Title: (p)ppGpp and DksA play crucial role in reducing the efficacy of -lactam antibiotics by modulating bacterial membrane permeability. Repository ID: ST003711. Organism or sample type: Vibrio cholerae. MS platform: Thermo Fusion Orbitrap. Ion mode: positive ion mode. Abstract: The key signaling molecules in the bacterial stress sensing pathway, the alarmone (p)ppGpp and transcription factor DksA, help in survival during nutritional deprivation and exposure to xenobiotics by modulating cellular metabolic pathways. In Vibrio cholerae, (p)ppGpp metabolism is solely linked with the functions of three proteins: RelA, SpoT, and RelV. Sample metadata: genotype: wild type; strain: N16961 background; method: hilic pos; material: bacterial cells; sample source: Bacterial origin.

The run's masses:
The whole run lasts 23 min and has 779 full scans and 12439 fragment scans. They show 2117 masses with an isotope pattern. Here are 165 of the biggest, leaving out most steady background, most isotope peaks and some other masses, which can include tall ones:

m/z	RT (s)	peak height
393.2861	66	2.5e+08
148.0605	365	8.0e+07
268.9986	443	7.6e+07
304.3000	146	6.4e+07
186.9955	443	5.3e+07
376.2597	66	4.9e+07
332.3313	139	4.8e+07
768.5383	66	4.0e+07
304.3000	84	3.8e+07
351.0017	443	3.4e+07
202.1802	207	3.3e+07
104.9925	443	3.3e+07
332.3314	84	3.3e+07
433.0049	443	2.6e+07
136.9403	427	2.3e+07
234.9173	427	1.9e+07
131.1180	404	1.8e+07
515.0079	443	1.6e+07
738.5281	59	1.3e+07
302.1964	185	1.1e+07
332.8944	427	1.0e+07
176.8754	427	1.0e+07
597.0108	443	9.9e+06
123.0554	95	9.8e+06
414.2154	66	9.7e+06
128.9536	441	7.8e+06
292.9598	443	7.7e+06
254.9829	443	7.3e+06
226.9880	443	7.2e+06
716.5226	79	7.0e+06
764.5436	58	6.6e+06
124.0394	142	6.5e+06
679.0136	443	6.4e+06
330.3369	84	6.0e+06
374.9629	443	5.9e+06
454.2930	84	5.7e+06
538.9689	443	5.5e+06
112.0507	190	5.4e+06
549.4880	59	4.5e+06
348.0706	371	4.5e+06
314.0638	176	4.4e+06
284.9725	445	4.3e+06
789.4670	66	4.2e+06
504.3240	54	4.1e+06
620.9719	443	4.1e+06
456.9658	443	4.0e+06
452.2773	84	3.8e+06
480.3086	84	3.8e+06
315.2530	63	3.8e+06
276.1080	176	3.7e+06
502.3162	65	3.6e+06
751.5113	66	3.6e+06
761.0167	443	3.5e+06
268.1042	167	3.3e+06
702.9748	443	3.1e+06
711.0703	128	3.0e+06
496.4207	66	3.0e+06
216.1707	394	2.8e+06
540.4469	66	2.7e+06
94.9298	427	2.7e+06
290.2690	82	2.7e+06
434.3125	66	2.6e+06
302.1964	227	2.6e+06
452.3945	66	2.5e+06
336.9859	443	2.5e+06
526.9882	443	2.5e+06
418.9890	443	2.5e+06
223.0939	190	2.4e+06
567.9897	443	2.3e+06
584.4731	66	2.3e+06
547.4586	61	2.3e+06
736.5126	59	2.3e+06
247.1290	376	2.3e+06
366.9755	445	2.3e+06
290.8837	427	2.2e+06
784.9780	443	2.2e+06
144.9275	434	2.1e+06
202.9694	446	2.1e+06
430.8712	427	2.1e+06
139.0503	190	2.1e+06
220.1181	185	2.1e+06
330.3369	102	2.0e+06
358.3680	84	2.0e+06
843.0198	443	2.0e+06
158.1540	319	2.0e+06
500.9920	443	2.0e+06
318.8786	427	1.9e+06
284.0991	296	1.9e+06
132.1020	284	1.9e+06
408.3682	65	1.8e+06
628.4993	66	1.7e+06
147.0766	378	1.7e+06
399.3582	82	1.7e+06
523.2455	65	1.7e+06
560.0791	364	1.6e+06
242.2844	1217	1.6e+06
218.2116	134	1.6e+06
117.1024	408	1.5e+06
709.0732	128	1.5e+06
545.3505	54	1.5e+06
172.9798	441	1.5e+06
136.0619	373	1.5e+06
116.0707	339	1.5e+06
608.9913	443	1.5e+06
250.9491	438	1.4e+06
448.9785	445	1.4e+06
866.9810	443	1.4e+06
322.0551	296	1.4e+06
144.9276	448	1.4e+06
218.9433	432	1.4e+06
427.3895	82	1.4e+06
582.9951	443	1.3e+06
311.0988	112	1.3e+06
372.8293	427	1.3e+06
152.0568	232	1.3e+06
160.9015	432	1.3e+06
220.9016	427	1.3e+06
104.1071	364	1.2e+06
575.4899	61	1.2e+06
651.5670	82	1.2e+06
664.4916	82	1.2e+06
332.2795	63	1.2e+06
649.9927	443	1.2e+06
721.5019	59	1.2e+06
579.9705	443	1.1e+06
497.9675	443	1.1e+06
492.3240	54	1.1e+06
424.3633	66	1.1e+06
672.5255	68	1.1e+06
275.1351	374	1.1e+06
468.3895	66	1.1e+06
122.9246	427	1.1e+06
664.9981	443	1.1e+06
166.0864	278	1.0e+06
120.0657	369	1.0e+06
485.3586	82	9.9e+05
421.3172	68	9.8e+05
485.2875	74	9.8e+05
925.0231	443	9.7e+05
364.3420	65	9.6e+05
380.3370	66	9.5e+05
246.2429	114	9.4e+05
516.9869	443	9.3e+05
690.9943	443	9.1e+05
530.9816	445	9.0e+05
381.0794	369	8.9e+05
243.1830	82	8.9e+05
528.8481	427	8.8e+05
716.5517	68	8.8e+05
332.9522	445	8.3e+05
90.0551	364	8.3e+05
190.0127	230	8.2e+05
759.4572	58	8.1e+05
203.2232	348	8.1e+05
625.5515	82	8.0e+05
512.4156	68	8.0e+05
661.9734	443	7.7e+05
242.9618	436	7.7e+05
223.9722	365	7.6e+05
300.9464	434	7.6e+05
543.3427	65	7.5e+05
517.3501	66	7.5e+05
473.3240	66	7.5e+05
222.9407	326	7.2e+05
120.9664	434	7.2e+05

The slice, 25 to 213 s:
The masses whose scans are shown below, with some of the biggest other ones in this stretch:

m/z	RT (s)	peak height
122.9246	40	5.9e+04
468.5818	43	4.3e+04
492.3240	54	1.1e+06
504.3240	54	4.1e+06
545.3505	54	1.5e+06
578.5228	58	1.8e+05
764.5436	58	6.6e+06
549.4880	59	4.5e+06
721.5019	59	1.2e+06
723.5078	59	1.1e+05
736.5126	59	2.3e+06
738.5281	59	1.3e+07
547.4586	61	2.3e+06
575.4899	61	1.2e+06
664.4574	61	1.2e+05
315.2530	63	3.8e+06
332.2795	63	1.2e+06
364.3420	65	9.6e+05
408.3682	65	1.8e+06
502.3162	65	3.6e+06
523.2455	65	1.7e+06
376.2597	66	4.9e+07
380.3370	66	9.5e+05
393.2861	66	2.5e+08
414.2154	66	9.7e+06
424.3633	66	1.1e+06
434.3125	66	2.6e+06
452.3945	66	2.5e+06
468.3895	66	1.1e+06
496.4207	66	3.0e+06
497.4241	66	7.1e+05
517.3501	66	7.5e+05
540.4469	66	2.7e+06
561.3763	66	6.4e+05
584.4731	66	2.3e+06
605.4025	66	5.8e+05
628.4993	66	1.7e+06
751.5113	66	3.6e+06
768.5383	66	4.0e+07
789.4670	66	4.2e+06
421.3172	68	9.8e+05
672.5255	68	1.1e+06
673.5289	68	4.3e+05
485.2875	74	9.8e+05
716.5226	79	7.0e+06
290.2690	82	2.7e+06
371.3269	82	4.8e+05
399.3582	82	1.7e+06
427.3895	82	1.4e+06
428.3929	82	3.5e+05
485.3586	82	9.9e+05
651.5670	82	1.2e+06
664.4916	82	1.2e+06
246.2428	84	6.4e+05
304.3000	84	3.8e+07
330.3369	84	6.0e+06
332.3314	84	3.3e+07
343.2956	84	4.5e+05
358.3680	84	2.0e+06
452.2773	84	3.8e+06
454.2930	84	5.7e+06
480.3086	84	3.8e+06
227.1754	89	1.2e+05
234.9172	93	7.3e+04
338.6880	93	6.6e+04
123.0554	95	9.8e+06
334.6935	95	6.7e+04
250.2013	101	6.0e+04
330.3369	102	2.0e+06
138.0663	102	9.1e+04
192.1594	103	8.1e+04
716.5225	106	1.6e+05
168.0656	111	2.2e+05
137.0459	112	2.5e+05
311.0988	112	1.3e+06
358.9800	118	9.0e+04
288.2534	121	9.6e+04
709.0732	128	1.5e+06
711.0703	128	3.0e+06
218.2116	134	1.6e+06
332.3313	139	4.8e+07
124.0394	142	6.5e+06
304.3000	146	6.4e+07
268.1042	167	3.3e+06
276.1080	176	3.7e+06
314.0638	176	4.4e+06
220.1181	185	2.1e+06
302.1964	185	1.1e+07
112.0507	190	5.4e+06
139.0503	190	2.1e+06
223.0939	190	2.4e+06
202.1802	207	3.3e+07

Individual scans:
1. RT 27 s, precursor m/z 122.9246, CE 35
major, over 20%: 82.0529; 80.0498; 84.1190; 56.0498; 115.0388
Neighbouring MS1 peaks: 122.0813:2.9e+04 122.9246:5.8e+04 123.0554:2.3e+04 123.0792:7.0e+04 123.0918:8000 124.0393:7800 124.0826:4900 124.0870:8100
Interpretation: No confident formula. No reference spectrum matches. The spectrum may be mixed.

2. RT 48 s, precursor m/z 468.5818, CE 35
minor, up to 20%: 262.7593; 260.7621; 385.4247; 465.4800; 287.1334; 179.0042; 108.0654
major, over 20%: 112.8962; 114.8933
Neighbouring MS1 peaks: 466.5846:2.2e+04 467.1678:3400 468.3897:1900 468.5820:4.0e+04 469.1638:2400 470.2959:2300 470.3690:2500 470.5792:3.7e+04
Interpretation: Reads as inorganic or metal-containing ion. Estimated probability 0.80.

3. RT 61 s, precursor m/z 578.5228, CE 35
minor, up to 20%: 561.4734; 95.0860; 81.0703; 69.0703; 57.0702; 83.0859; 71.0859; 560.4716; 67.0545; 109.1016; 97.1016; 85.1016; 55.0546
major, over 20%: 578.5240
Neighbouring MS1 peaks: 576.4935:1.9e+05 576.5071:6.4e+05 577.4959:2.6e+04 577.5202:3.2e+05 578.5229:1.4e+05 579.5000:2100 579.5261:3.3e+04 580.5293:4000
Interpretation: The ion is C37H69O4+. What was isolated is the M+1 isotope of that ion. Estimated probability 0.91.

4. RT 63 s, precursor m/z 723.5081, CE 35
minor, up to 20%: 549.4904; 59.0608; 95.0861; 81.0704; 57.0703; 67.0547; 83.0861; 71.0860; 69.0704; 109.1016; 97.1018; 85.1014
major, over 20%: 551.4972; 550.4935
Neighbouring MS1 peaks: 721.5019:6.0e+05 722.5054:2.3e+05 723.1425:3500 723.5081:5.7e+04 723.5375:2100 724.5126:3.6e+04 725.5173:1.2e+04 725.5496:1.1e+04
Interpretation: Best ion formula, uncertain: C38H74O10P+.

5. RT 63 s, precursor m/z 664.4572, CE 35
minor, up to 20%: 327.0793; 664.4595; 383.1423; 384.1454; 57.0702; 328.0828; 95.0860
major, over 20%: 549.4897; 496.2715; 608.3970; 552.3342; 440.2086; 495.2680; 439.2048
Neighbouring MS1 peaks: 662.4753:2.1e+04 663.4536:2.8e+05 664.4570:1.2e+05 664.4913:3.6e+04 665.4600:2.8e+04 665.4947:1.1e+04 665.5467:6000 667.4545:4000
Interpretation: The ion is C42H64O4P+. What was isolated is the M+1 isotope of that ion.

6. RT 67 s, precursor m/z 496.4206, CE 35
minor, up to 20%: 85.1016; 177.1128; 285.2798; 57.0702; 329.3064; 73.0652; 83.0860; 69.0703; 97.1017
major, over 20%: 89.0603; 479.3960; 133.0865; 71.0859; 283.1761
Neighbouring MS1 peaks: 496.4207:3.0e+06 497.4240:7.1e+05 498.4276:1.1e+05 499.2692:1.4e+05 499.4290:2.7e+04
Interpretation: Tentatively 3,6,9,12,15,18-Hexaoxadotriacontan-1-ol, CCCCCCCCCCCCCCOCCOCCOCCOCCOCCOCCO or a related isomer (C26H54O7, [M+NH4]+). Estimated probability 0.57.
Annotated peaks: 57.0702 = C4H9+ | 71.0859 = C5H11+ | 73.0652 = C4H9O+ | 83.0860 = C6H11+ | 85.1016 = C6H13+ | 283.1761 = C12H27O7+ | 479.3960 = C26H55O7+ (loss of NH3)

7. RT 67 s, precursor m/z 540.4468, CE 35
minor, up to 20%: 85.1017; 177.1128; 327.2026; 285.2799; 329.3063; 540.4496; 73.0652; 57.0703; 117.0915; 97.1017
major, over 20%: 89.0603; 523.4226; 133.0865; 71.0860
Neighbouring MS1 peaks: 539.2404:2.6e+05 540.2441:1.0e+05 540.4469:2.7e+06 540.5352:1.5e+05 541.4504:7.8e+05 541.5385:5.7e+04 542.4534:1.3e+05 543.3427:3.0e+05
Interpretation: Tentatively CCCCCCCCCCCCCCOCCOCCOCCOCCOCCOCCOCCO or a related isomer (C28H58O8, [M+NH4]+). Estimated probability 0.51. Class: Organooxygen compounds.
Candidates for C28H58O8 [M+NH4]+, with the chance of each: CCCCCCCCCCCCCCOCCOCCOCCOCCOCCOCCOCCO, p=34% | other, p=66%
Annotated peaks: 57.0703 = C4H9+ | 71.0860 = C5H11+ | 73.0652 = C4H9O+ | 85.1017 = C6H13+ | 97.1017 = C7H13+ | 117.0915 = C6H13O2+ | 285.2799 = C18H37O2+ | 327.2026 = C14H31O8+ | 523.4226 = C28H59O8+ (loss of NH3) | 540.4496 = precursor

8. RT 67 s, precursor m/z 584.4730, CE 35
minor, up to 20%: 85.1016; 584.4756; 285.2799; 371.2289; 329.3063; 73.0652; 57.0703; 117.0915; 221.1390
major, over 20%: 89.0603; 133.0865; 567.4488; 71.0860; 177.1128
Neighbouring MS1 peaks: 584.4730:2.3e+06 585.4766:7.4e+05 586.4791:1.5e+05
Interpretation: Tentatively CCCCCCCCCCCCCCOCCOCCOCCOCCOCCOCCOCCOCCO or a related isomer (C30H62O9, [M+NH4]+). Estimated probability 0.69.
Annotated peaks: 57.0703 = C4H9+ | 71.0860 = C5H11+ | 73.0652 = C4H9O+ | 85.1016 = C6H13+ | 89.0603 = C4H9O2+ | 117.0915 = C6H13O2+ | 133.0865 = C6H13O3+ | 177.1128 = C8H17O4+ | 221.1390 = C10H21O5+ | 285.2799 = C18H37O2+ | 371.2289 = C16H35O9+ | 567.4488 = C30H63O9+ (loss of NH3) | 584.4756 = precursor

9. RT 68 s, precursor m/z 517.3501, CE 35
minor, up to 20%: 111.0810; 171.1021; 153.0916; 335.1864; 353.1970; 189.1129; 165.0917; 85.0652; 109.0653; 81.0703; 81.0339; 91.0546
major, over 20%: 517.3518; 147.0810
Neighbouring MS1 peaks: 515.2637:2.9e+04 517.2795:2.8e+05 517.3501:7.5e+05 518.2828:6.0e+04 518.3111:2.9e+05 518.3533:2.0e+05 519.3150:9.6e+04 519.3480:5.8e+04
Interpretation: Elutes with scan 6, and together they fit one molecule, C26H54O7, as [M+NH4]+ there and [M+K]+ here. Tentatively 3,6,9,12,15,18-Hexaoxadotriacontan-1-ol, CCCCCCCCCCCCCCOCCOCCOCCOCCOCCOCCO or a related isomer (C26H54O7, [M+K]+). Another ion of the same compound would help confirm this. Estimated probability 0.53.
Annotated peaks: 111.0810 = C7H11O+ | 147.0810 = C10H11O+ | 153.0916 = C9H13O2+ | 165.0917 = C10H13O2+ | 171.1021 = C9H15O3+ | 189.1129 = C9H17O4+ | 517.3518 = precursor

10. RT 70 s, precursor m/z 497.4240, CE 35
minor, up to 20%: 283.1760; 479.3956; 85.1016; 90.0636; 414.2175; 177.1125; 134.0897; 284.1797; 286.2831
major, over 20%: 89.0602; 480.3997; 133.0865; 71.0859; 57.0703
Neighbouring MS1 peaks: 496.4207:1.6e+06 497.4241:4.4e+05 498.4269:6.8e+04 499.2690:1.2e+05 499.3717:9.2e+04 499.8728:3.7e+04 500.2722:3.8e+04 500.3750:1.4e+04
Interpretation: Ion C26H58NO7+, likely [M+NH4]+ of C26H54O7; structure open. What was isolated is the M+1 isotope of that ion. Estimated probability 0.72.

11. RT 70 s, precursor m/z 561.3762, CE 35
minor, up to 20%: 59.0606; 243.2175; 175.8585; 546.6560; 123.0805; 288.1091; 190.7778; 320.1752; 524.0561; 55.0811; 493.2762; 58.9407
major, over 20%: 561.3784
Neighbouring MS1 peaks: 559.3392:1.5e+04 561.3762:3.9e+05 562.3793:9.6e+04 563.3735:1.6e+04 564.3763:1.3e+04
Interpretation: Comes out with scan 7, and together they fit one molecule, C28H58O8, as [M+NH4]+ there and [M+K]+ here. That would make the ion C28H58KO8+.

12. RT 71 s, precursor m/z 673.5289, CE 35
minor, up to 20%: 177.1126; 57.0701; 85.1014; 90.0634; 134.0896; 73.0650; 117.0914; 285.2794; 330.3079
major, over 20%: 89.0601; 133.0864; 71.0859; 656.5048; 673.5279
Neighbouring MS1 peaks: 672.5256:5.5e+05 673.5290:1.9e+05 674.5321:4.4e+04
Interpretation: Ion C34H74NO11+, likely [M+NH4]+ of C34H70O11; structure open. What was isolated is the M+1 isotope of that ion. Estimated probability 0.75.

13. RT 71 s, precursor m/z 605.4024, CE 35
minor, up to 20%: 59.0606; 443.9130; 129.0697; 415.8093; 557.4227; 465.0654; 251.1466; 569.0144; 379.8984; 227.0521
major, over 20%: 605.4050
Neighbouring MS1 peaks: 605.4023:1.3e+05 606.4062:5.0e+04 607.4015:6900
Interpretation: Appears at about the same time as scan 8, and the two masses fit one molecule, C30H62O9, as [M+NH4]+ there and [M+K]+ here. So this ion is probably C30H62KO9+.

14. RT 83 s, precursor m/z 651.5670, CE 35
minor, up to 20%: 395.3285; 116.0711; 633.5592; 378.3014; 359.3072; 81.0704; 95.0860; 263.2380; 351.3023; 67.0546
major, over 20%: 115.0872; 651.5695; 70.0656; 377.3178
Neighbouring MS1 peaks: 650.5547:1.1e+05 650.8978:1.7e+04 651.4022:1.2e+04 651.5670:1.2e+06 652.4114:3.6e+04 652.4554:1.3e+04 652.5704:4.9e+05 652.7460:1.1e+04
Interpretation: Ion C39H75N2O5+, likely [M+H]+ of C39H74N2O5; structure open. Estimated probability 0.93. Class: Carboxylic acids and derivatives.
Candidates for C39H74N2O5 [M+H]+, with the chance of each: CCCCCCC=CCCCCCCCC(CC(=O)NC(CCCN)C(=O)O)OC(=O)CCCCCCCCCCCCCCC (in silico), p=13% | CCCCCCCCC=CC(CCCCCCC(=O)NC(CCCN)C(=O)O)OC(=O)CCCCCCCCCCCCCCC, p=6% | other, p=81%
Annotated peaks: 70.0656 = C4H8N+ | 81.0704 = C6H9+ | 95.0860 = C7H11+ | 115.0872 = C5H11N2O+ | 116.0711 = C5H10NO2+ | 377.3178 = C23H41N2O2+ | 378.3014 = C23H40NO3+ | 395.3285 = C23H43N2O3+ | 633.5592 = C39H73N2O4+ (loss of H2O) | 651.5695 = precursor

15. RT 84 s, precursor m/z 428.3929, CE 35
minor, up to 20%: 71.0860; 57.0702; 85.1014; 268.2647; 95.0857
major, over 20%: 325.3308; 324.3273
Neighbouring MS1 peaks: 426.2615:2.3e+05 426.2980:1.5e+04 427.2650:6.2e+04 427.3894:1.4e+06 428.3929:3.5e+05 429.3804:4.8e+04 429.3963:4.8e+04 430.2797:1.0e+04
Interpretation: The ion is C25H51N2O3+. What was isolated is the M+1 isotope of that ion.

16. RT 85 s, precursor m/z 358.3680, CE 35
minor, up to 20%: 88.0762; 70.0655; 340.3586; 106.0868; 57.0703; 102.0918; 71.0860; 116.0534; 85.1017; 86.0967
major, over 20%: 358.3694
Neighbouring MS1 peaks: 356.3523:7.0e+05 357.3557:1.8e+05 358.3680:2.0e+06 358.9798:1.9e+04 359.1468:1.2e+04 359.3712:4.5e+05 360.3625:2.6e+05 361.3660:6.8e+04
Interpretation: The ion is C22H48NO2+. Estimated probability 1.00.
Annotated peaks: 57.0703 = C4H9+ | 71.0860 = C5H11+ | 85.1017 = C6H13+ | 340.3586 = C22H46NO+ (loss of H2O) | 358.3694 = precursor

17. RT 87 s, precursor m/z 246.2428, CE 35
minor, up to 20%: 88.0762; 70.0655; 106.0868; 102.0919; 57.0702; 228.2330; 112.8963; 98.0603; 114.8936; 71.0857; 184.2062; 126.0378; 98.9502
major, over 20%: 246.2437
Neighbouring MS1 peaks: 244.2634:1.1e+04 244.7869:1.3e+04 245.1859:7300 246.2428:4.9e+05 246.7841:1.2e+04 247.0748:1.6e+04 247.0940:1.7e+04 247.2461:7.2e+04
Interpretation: The ion is C14H32NO2+. Estimated probability 1.00.
Annotated peaks: 57.0702 = C4H9+ | 71.0857 = C5H11+ | 184.2062 = C12H26N+ (loss of C2H6O2) | 228.2330 = C14H30NO+ (loss of H2O) | 246.2437 = precursor

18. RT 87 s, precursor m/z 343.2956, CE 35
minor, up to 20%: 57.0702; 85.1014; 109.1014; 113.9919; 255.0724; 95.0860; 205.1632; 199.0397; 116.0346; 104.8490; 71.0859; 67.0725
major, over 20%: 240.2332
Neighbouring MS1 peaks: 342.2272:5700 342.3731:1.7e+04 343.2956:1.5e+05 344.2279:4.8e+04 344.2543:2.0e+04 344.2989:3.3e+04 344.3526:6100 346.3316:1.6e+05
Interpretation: [M]+, C19H39N2O3, C(CCCCC)CCCCCC(=O)NCCC[N+](C)(C)CC(=O)O, Lauramidopropyl betaine [level 2] The spectrum does not place double bonds or branches.
Annotated peaks: 57.0702 = C4H9+ | 71.0859 = C5H11+ | 85.1014 = C6H13+ | 95.0860 = C7H11+ | 109.1014 = C8H13+ | 240.2332 = C15H30NO+

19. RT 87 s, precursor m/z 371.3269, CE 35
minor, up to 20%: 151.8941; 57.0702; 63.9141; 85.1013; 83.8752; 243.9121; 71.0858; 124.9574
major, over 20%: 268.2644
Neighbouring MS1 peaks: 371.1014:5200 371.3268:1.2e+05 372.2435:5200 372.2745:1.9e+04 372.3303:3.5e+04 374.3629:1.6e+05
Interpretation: The ion is C21H43N2O3+. Estimated probability 1.00.
Annotated peaks: 57.0702 = C4H9+ | 85.1013 = C6H13+ | 268.2644 = C17H34NO+

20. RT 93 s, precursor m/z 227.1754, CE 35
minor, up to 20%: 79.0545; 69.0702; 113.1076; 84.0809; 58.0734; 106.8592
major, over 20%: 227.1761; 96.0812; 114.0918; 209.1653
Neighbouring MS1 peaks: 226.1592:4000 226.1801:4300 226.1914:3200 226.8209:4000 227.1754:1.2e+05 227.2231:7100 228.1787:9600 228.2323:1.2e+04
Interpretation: The ion is C12H23N2O2+. Estimated probability 0.99.
Annotated peaks: 69.0702 = C5H9+ | 79.0545 = C6H7+ | 84.0809 = C5H10N+ | 96.0812 = C6H10N+ | 113.1076 = C6H13N2+ | 114.0918 = C6H12NO+ | 209.1653 = C12H21N2O+ (loss of H2O) | 227.1761 = precursor

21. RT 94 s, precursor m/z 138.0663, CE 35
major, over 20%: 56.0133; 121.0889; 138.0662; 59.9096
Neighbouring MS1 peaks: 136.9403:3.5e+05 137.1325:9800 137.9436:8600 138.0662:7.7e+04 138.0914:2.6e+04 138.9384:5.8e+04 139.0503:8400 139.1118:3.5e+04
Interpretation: The ion is C6H8N3O+. Estimated probability 0.93.
Annotated peaks: 56.0133 = C2H2NO+ (loss of C4H6N2) | 138.0662 = precursor

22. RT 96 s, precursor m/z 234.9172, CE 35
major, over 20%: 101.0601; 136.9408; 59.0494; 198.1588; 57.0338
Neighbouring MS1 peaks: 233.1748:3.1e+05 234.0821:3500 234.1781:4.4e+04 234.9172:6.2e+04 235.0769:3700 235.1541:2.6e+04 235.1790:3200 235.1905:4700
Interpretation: Neutral losses: H3PO4 to 136.9408. No confident formula. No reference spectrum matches. The spectrum may be mixed.

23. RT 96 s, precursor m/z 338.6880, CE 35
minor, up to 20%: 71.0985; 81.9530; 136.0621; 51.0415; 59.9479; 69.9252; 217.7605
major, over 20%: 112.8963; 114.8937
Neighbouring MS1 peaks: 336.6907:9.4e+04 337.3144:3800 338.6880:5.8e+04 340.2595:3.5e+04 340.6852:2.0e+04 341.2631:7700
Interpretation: Reads as inorganic or metal-containing ion. Estimated probability 0.65.

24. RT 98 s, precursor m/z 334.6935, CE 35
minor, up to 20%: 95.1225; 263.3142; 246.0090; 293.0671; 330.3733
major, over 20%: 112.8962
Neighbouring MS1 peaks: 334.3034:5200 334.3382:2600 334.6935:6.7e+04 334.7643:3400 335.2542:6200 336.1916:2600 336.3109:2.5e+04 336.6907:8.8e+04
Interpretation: Reads as inorganic or metal-containing ion. A better scan would help confirm this. Estimated probability 0.78.

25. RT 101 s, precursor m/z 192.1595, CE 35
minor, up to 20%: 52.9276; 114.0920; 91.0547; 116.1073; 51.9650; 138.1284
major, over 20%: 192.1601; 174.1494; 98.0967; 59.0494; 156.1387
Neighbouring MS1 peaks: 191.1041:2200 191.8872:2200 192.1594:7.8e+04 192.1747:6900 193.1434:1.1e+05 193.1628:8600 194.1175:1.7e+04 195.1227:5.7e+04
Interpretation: Level 3: C9H21NO3 | [M+H]+ | Triisopropanolamine or isomer | CC(O)CN(CC(C)O)CC(C)O.
Annotated peaks: 59.0494 = C3H7O+ | 98.0967 = C6H12N+ | 114.0920 = C6H12NO+ | 116.1073 = C6H14NO+ (loss of C3H8O2) | 138.1284 = C9H16N+ (loss of 3 H2O) | 156.1387 = C9H18NO+ (loss of 2 H2O) | 174.1494 = C9H20NO2+ (loss of H2O) | 192.1601 = precursor

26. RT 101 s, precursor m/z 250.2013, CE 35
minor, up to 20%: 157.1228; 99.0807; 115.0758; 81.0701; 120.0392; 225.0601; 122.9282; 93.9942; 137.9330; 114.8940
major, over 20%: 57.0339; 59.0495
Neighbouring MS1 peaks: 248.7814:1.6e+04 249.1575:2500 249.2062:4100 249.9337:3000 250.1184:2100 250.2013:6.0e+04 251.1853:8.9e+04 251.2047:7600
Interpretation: Best ion formula, uncertain: C12H28NO4+. Estimated probability 0.67.
Candidates for C12H24O4 [M+NH4]+, with the chance of each: C=CCOCC(C)OCC(C)OCC(C)O, p=31% | 2-[2-(2-prop-2-enoxypropoxy)propoxy]propan-1-ol, C=CCOC(C)COC(C)COC(C)CO, p=5% | other, p=64%
Annotated peaks: 57.0339 = C3H5O+ | 59.0495 = C3H7O+ | 81.0701 = C6H9+ | 99.0807 = C6H11O+ | 115.0758 = C6H11O2+ | 157.1228 = C9H17O2+

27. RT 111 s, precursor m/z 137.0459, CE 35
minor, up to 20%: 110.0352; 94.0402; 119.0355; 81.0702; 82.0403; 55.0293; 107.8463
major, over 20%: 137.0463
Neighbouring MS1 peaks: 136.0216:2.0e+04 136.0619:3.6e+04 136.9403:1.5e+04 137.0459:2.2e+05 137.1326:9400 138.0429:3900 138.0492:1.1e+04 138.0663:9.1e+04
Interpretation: The ion is C5H5N4O+. Estimated probability 1.00.
Annotated peaks: 55.0293 = C2H3N2+ (loss of C3H2N2O) | 82.0403 = C3H4N3+ (loss of C2HNO) | 94.0402 = C4H4N3+ (loss of HNCO) | 110.0352 = C4H4N3O+ (loss of HCN) | 119.0355 = C5H3N4+ (loss of H2O) | 137.0463 = precursor

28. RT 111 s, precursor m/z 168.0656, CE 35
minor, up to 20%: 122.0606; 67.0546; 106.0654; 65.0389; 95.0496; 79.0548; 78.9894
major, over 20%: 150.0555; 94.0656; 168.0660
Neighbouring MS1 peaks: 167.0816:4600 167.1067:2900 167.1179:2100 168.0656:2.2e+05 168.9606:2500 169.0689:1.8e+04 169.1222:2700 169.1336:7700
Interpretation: Ion C8H10NO3+, likely [M+H]+ of C8H9NO3; structure open. Estimated probability 0.99.
Candidates for C8H9NO3 [M+H]+, with the chance of each: Pyridoxal, Cc1ncc(CO)c(C=O)c1O, p=15% | other, p=85%
Annotated peaks: 67.0546 = C5H7+ | 94.0656 = C6H8N+ (loss of C2H2O3) | 106.0654 = C7H8N+ (loss of CH2O3) | 122.0606 = C7H8NO+ (loss of CH2O2) | 150.0555 = C8H8NO2+ (loss of H2O) | 168.0660 = precursor

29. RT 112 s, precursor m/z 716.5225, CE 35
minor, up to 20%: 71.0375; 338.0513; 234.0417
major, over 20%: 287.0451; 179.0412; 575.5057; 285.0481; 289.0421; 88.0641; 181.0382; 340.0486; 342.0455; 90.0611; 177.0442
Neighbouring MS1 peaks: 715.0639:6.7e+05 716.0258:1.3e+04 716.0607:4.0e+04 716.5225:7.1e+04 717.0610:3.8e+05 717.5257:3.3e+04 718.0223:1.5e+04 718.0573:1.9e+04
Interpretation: Best ion formula, uncertain: C39H75NO8P+. The spectrum may be mixed.

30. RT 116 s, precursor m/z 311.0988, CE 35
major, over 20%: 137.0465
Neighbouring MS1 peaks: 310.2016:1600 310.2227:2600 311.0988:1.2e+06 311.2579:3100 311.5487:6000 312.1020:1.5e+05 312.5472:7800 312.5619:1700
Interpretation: Ion C12H15N4O6+, likely [M+H]+ of C12H14N4O6; structure open. Estimated probability 1.00.
Candidates for C12H14N4O6 [M+H]+, with the chance of each: CC(=O)OCC1OC(n2cnc3c(=O)[nH]cnc32)C(O)C1O, p=28% | other, p=72%
Annotated peaks: 137.0465 = C5H5N4O+

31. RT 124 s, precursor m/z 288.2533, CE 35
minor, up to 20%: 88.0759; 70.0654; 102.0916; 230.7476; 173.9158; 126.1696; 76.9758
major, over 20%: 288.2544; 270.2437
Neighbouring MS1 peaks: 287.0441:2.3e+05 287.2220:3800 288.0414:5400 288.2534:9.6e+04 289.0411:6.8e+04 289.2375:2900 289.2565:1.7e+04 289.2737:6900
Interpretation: The ion is C16H34NO3+. Estimated probability 1.00.
Annotated peaks: 70.0654 = C4H8N+ | 88.0759 = C4H10NO+ | 102.0916 = C5H12NO+ | 270.2437 = C16H32NO2+ (loss of H2O) | 288.2544 = precursor

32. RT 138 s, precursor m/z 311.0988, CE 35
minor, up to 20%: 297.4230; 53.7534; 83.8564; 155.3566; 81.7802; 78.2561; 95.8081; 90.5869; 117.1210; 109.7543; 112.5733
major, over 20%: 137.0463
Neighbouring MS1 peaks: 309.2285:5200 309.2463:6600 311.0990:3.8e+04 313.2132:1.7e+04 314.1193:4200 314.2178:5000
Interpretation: Ion C12H15N4O6+, likely [M+H]+ of C12H14N4O6; structure open. A better scan would help confirm this. Estimated probability 0.93.
Candidates for C12H14N4O6 [M+H]+, with the chance of each: CC(=O)OCC1OC(n2cnc3c(=O)[nH]cnc32)C(O)C1O, p=25% | other, p=75%
Annotated peaks: 137.0463 = C5H5N4O+

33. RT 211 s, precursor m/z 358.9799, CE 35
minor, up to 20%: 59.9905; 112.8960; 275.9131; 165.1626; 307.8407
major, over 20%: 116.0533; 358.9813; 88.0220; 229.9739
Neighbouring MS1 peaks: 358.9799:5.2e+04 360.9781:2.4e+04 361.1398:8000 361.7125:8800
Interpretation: Likely aluminium adduct ion: AlC15H8O7S+. Estimated probability 0.62.

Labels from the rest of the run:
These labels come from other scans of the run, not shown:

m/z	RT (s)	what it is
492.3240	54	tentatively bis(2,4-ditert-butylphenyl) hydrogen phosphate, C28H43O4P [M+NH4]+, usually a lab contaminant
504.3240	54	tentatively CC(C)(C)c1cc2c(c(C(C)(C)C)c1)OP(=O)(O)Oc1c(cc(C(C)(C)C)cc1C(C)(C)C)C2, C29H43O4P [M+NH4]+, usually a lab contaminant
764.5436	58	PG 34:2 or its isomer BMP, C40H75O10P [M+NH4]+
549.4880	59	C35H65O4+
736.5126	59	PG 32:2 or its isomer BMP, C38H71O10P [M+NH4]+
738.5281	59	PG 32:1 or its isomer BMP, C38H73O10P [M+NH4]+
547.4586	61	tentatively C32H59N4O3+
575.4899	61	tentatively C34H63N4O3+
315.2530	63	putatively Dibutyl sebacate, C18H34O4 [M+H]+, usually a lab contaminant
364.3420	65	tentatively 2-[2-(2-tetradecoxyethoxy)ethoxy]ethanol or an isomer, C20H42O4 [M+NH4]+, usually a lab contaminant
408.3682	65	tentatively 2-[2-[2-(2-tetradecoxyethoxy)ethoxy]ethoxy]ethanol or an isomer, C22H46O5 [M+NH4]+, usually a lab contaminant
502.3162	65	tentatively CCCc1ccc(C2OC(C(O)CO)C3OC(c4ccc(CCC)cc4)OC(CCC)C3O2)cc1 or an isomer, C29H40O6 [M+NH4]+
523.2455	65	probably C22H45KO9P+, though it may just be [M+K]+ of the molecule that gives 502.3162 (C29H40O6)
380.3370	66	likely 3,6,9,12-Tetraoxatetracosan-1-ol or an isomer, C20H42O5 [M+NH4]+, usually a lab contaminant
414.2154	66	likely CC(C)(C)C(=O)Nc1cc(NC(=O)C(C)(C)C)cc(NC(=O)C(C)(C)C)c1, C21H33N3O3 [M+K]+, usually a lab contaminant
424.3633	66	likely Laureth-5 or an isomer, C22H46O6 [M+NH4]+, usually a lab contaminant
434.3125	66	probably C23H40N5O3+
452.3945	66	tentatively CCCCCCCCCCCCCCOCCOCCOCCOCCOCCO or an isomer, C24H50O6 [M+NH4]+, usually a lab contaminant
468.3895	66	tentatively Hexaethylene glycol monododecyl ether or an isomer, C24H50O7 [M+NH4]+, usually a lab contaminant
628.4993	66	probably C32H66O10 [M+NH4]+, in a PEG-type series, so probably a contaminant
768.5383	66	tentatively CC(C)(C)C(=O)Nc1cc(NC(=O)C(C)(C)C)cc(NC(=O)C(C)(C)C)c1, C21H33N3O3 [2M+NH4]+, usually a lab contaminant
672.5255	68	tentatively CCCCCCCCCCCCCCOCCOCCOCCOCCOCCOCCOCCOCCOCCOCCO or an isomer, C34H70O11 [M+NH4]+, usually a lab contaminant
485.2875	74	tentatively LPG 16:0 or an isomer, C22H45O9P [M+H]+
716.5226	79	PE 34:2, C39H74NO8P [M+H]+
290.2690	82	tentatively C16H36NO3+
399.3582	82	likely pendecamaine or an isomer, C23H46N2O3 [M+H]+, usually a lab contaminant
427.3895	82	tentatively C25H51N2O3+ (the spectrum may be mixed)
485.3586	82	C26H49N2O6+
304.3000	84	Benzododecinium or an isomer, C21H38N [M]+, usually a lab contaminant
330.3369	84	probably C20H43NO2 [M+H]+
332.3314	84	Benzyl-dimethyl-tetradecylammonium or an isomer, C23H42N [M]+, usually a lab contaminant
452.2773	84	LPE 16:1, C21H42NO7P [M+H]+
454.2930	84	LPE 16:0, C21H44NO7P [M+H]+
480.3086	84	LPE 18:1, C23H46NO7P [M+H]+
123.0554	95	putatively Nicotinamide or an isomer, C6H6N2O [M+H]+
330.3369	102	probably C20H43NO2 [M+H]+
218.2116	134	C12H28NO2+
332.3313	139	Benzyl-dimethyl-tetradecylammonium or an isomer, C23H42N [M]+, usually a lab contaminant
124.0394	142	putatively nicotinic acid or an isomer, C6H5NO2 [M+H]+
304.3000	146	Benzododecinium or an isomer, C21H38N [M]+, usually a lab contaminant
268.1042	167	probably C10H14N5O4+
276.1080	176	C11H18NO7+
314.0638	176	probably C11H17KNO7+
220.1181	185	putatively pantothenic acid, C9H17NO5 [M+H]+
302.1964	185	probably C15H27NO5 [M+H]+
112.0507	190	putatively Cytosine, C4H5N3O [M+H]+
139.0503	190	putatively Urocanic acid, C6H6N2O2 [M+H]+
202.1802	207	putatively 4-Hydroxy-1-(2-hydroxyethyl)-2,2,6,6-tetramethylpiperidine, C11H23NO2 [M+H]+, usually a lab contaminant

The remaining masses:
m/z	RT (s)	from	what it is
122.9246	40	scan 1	unknown
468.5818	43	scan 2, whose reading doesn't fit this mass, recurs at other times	unknown (perhaps background, or a peak's tail)
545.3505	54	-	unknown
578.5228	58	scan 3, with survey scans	probably an isotope peak of 577.5198
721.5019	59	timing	probably [M+H]+ of the molecule that gives 738.5281 (PG 32:1 or its isomer BMP)
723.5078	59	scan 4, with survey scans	probably an isotope peak of 721.5019
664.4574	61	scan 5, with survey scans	probably an isotope peak of 663.4536
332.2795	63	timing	probably [M+NH4]+ of the molecule that gives 315.2530 (putatively Dibutyl sebacate), usually a lab contaminant
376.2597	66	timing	probably [M+H]+ of the molecule that gives 414.2154 (C21H33N3O3), usually a lab contaminant
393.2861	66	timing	probably [M+NH4]+ of the molecule that gives 414.2154 (C21H33N3O3), usually a lab contaminant
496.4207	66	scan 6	tentatively 3,6,9,12,15,18-Hexaoxadotriacontan-1-ol or an isomer, C26H54O7 [M+NH4]+, usually a lab contaminant
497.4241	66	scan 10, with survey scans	probably an isotope peak of 496.4207
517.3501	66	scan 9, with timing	probably [M+K]+ of the molecule that gives 496.4207 (tentatively 3,6,9,12,15,18-Hexaoxadotriacontan-1-ol or an isomer), usually a lab contaminant
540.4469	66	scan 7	tentatively CCCCCCCCCCCCCCOCCOCCOCCOCCOCCOCCOCCO or an isomer, C28H58O8 [M+NH4]+, usually a lab contaminant
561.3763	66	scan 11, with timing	probably [M+K]+ of the molecule that gives 540.4469 (tentatively CCCCCCCCCCCCCCOCCOCCOCCOCCOCCOCCOCCO or an isomer), usually a lab contaminant
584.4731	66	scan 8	tentatively CCCCCCCCCCCCCCOCCOCCOCCOCCOCCOCCOCCOCCO or an isomer, C30H62O9 [M+NH4]+, usually a lab contaminant
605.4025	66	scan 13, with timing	probably [M+K]+ of the molecule that gives 584.4731 (tentatively CCCCCCCCCCCCCCOCCOCCOCCOCCOCCOCCOCCOCCO or an isomer), usually a lab contaminant
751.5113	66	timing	probably [2M+H]+ of the molecule that gives 414.2154 (C21H33N3O3), usually a lab contaminant
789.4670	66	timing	probably [2M+K]+ of the molecule that gives 414.2154 (C21H33N3O3), usually a lab contaminant
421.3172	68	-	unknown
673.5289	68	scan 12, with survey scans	probably an isotope peak of 672.5255
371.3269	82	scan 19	C21H43N2O3+
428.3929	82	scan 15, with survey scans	probably an isotope peak of 427.3895
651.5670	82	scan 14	probably C39H74N2O5 [M+H]+
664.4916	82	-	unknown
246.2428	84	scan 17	C14H32NO2+
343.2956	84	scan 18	putatively Lauramidopropyl betaine or an isomer, C19H39N2O3 [M]+, usually a lab contaminant
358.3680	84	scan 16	C22H48NO2+
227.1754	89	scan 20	C12H23N2O2+
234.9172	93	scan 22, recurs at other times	unknown (perhaps background, or a peak's tail)
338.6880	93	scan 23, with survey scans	probably an isotope peak of 336.6907
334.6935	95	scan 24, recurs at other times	probably an inorganic or metal-containing ion (perhaps background, or a peak's tail)
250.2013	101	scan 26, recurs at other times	tentatively C12H28NO4+ (perhaps background, or a peak's tail)
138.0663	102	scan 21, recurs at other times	C6H8N3O+ (perhaps background, or a peak's tail)
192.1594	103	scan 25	tentatively Triisopropanolamine or an isomer, C9H21NO3 [M+H]+, usually a lab contaminant
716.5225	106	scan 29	tentatively C39H75NO8P+ (the spectrum may be mixed)
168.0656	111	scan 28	probably C8H9NO3 [M+H]+
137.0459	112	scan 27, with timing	C5H5N4O+, probably an in-source fragment of the molecule that gives 311.0988 (C12H14N4O6)
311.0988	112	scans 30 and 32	probably C12H14N4O6 [M+H]+
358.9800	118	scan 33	probably an aluminium adduct ion
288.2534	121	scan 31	C16H34NO3+
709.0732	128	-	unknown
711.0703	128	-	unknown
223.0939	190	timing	probably [2M+H]+ of the molecule that gives 112.0507 (putatively Cytosine)

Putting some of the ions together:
- At 59 s, 2 masses probably come from one molecule, PG 32:1 or its isomer BMP (C38H73O10P): 738.5281 [M+NH4]+ and 721.5019 [M+H]+.
- At 63 s, 2 masses probably come from one molecule, putatively Dibutyl sebacate (C18H34O4), usually a lab contaminant: 315.2530 [M+H]+ and 332.2795 [M+NH4]+.
- At 66 s, 5 masses probably come from one molecule, likely CC(C)(C)C(=O)Nc1cc(NC(=O)C(C)(C)C)cc(NC(=O)C(C)(C)C)c1 (C21H33N3O3), usually a lab contaminant: 414.2154 [M+K]+, 376.2597 [M+H]+, 393.2861 [M+NH4]+, 751.5113 [2M+H]+ and 789.4670 [2M+K]+.
- At 66 s, 2 masses probably come from one molecule, tentatively 3,6,9,12,15,18-Hexaoxadotriacontan-1-ol or an isomer (C26H54O7), usually a lab contaminant: 496.4207 [M+NH4]+ and 517.3501 [M+K]+.
- At 66 s, 2 masses probably come from one molecule, tentatively CCCCCCCCCCCCCCOCCOCCOCCOCCOCCOCCOCCO or an isomer (C28H58O8), usually a lab contaminant: 540.4469 [M+NH4]+ and 561.3763 [M+K]+.
- At 66 s, 2 masses probably come from one molecule, tentatively CCCCCCCCCCCCCCOCCOCCOCCOCCOCCOCCOCCOCCO or an isomer (C30H62O9), usually a lab contaminant: 584.4731 [M+NH4]+ and 605.4025 [M+K]+.
- At 112 s, 2 masses probably come from one molecule, C12H14N4O6: 311.0988 [M+H]+ and 137.0459 fragment.
- At 190 s, 2 masses probably come from one molecule, putatively Cytosine (C4H5N3O): 112.0507 [M+H]+ and 223.0939 [2M+H]+.